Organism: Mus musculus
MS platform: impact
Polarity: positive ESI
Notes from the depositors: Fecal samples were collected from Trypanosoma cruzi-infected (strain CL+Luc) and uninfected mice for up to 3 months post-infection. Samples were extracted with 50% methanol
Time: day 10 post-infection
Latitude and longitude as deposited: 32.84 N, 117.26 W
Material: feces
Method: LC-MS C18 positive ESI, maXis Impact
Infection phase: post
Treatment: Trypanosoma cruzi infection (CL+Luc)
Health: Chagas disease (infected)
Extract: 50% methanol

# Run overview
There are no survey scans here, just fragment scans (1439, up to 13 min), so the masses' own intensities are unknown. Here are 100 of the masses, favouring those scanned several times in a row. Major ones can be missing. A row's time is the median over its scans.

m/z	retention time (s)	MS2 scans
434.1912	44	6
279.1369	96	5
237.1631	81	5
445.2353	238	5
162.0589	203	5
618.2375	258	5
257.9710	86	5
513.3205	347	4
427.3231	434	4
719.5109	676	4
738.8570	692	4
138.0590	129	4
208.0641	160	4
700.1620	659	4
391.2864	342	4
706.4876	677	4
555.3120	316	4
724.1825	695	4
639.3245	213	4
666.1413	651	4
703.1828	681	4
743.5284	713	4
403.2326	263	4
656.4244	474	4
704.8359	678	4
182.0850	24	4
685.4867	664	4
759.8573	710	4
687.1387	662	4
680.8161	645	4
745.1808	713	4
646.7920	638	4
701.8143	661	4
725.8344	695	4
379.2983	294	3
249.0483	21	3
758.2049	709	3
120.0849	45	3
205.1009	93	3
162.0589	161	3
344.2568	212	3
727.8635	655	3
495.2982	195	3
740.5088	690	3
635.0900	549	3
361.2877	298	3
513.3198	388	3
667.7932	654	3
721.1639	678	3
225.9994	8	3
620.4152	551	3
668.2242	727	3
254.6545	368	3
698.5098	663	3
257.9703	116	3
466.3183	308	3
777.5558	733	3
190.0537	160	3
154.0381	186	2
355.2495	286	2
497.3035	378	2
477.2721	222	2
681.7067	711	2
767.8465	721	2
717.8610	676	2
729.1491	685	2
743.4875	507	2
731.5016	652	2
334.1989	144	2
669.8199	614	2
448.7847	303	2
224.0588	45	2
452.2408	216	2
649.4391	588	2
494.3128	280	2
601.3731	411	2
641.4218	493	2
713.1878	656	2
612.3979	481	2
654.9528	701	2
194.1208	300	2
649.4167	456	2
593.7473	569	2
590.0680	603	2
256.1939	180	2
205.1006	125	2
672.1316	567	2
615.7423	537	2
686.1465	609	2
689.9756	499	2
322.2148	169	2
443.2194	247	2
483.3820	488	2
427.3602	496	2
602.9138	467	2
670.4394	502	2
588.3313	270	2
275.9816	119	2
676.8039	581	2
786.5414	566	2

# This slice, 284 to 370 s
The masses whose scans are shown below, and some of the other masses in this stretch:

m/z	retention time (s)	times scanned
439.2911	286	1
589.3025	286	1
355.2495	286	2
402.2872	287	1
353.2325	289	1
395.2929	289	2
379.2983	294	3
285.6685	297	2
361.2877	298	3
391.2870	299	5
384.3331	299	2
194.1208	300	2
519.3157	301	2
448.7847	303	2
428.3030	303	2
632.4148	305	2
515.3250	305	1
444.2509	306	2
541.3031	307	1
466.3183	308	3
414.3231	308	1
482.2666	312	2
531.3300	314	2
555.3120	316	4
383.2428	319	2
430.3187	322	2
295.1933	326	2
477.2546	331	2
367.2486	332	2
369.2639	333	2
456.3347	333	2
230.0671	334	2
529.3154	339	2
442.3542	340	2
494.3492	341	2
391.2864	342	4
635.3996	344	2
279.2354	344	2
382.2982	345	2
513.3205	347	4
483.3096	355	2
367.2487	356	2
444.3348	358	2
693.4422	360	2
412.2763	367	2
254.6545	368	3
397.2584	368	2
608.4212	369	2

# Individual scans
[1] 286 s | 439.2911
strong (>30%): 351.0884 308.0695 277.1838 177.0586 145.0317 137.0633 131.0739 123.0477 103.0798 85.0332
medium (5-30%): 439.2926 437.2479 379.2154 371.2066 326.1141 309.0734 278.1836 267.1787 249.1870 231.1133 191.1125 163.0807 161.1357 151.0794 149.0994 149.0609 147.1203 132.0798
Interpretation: Ion formula probably C21H43O9+. Another ion of the same compound would help confirm this. Some main peaks are unassigned, so the spectrum may be mixed.

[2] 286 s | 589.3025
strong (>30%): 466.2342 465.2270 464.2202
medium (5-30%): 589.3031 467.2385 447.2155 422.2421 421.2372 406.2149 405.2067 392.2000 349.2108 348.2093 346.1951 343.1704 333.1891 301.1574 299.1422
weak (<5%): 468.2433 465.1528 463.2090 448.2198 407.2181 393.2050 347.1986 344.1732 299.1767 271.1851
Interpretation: C33H41N4O6+; most likely C33H40N4O6 as [M+H]+. No structure assigned.
Fragment ions:
  301.1574: C17H21N2O3+
  333.1891: C23H25O2+
  346.1951: C22H24N3O+
  348.2093: C22H26N3O+
  406.2149: C24H28N3O3+
  447.2155: C28H31O5+
  464.2202: C26H30N3O5+
  465.2270: C28H33O6+
  466.2342: C26H32N3O5+
  589.3031: C33H41N4O6+ precursor
Ranked candidates for C33H40N4O6 [M+H]+:
  0.13 CC=C1C(=CC2=NC(=Cc3[nH]c(CC4NC(=O)C(CC)=C4C)c(C)c3CCC(=O)O)C(CCC(=O)O)=C2C)NC(=O)C1C (in silico)
  0.87 not listed

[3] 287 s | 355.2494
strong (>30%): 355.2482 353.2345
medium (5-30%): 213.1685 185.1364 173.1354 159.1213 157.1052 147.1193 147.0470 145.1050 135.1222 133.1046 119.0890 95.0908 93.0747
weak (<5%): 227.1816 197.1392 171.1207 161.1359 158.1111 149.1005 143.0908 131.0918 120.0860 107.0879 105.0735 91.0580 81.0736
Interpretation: Ion formula probably C20H35O5+.

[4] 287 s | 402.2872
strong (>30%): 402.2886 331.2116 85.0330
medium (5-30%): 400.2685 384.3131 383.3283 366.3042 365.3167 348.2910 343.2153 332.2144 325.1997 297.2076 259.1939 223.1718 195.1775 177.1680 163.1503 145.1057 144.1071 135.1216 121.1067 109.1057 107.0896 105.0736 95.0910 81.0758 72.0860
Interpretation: Composition C21H40NO6+; not identified further.

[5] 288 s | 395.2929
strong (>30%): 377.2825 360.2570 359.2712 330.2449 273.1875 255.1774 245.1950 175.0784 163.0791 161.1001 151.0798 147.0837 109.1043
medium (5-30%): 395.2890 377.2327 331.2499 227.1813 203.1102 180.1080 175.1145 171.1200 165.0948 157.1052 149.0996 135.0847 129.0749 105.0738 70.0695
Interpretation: Ion formula probably C22H39N2O4+. Another ion of the same compound would help confirm this. Some main peaks are unassigned, so the spectrum may be mixed.

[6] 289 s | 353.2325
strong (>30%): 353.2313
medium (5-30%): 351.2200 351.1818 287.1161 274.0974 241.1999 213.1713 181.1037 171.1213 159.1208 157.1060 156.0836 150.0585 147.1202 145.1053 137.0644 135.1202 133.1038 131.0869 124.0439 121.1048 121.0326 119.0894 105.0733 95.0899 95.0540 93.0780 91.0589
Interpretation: Ion formula probably C20H33O5+. A better scan would help confirm this.

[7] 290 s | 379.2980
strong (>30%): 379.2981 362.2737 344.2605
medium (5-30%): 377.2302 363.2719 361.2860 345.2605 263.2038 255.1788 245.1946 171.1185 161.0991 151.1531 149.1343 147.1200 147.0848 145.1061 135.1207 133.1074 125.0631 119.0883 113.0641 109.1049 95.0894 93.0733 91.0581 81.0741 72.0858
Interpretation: Ion formula probably C22H39N2O3+.

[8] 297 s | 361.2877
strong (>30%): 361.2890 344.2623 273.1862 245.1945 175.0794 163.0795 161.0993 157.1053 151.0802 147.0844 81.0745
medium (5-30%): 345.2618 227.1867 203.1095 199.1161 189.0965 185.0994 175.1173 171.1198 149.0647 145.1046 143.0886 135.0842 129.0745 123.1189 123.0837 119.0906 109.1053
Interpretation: Ion formula probably C22H37N2O2+. Some main peaks are unassigned, so the spectrum may be mixed.

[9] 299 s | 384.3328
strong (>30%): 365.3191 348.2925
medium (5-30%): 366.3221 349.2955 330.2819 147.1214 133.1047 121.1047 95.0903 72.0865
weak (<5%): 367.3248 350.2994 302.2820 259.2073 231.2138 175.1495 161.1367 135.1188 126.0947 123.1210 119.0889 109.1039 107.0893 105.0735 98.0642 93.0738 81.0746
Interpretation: Unassigned.

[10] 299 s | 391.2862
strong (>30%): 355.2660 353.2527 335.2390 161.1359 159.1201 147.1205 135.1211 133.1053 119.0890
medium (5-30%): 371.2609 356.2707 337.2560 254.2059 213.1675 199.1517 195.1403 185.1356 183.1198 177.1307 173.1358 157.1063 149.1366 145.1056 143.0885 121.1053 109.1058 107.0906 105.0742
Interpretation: Composition C24H39O4+; not identified further. A better scan would help confirm this. Some main peaks are unassigned, so the spectrum may be mixed.

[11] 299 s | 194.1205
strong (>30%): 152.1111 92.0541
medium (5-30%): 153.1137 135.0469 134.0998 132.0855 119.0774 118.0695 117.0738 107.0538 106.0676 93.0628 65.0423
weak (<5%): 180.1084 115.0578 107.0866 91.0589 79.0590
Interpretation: Losses from the precursor: C2H2O to 152.1111, C3H9N to 135.0469, C2H4O2 to 134.0998.

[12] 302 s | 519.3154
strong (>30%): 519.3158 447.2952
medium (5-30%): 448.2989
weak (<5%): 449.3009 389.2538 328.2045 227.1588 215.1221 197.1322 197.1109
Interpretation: Ion formula probably C24H48NaO10+. Another ion of the same compound would help confirm this.

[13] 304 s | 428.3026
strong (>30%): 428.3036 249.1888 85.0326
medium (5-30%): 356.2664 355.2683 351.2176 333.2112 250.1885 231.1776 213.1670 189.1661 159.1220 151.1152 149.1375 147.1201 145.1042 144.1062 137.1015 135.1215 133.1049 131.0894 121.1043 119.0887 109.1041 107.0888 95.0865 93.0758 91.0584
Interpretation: Ion formula probably C23H42NO6+. A better scan would help confirm this.

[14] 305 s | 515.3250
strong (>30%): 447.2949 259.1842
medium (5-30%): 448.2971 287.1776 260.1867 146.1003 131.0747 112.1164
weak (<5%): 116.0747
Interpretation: C28H43N4O5+; most likely C28H42N4O5 as [M+H]+. No structure assigned.

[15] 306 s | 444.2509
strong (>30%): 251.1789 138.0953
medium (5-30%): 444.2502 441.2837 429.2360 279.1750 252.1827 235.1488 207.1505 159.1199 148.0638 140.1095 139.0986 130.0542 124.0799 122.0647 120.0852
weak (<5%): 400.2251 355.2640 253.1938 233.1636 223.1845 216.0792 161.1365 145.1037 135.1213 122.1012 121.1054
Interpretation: Ion formula probably C19H34N5O7+. This spectrum alone may not be enough to confirm it. Some main peaks are unassigned, so the spectrum may be mixed.

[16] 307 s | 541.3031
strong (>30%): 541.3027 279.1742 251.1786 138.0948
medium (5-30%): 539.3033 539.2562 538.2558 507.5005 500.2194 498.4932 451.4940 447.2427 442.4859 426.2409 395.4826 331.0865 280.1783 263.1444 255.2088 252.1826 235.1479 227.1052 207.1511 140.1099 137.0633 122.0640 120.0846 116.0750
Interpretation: Ion formula probably C29H41N4O6+.
Fragment ions:
  207.1511: C12H19N2O+
  227.1052: C10H15N2O4+
  235.1479: C18H19+
  255.2088: C14H27N2O2+
  263.1444: C19H19O+
  426.2409: C24H32N3O4+
  447.2427: C26H31N4O3+
  541.3027: C29H41N4O6+ precursor

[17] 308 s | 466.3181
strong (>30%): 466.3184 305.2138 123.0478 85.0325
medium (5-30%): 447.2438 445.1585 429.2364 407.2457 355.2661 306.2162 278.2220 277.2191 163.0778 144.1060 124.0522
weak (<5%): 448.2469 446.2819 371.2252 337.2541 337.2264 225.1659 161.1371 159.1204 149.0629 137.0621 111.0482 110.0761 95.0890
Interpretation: Composition C26H44NO6+; not identified further.

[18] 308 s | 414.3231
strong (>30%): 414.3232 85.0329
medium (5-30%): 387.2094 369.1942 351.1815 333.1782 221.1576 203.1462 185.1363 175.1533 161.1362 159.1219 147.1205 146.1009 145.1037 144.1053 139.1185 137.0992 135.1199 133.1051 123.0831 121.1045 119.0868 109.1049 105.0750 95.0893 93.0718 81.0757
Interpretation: No confident match or formula.

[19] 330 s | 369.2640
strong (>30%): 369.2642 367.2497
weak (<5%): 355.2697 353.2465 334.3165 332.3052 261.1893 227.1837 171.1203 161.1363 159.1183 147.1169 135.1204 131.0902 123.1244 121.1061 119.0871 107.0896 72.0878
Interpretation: Ion formula probably C21H37O5+. Another ion of the same compound would help confirm this.

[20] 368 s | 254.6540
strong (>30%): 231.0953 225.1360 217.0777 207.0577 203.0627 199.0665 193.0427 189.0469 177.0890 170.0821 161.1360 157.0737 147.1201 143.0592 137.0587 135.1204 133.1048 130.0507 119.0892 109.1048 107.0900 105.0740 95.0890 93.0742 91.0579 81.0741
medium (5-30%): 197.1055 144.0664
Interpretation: Unknown.

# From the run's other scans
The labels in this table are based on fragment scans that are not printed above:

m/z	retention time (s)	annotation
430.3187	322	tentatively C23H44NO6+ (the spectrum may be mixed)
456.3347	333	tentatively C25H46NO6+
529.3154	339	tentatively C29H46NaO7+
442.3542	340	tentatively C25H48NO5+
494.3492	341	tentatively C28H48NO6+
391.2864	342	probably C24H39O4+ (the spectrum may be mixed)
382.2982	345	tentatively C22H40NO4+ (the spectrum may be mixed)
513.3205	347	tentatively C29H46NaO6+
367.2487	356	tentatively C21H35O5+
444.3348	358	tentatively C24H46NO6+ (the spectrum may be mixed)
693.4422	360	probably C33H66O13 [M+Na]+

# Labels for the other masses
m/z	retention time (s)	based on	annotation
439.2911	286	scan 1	tentatively C21H43O9+ (the spectrum may be mixed)
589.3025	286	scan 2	probably C33H40N4O6 [M+H]+
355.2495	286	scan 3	tentatively C20H35O5+
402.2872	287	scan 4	probably C21H40NO6+
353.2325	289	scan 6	tentatively C20H33O5+
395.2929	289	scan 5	tentatively C22H39N2O4+ (the spectrum may be mixed)
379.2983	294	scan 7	tentatively C22H39N2O3+
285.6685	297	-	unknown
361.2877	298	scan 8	tentatively C22H37N2O2+ (the spectrum may be mixed)
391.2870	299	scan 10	probably C24H39O4+ (the spectrum may be mixed)
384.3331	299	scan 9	unknown
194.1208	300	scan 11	unknown
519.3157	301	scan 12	tentatively C24H48NaO10+
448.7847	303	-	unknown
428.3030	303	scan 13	tentatively C23H42NO6+
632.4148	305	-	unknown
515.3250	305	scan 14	probably C28H42N4O5 [M+H]+
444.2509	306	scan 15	tentatively C19H34N5O7+ (the spectrum may be mixed)
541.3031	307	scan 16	tentatively C29H41N4O6+
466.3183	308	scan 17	probably C26H44NO6+
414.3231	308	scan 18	unknown
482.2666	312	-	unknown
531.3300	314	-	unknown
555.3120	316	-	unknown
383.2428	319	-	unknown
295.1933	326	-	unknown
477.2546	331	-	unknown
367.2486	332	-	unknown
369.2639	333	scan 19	tentatively C21H37O5+
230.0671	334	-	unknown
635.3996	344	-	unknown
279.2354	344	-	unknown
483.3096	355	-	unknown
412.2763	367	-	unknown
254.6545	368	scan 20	unknown
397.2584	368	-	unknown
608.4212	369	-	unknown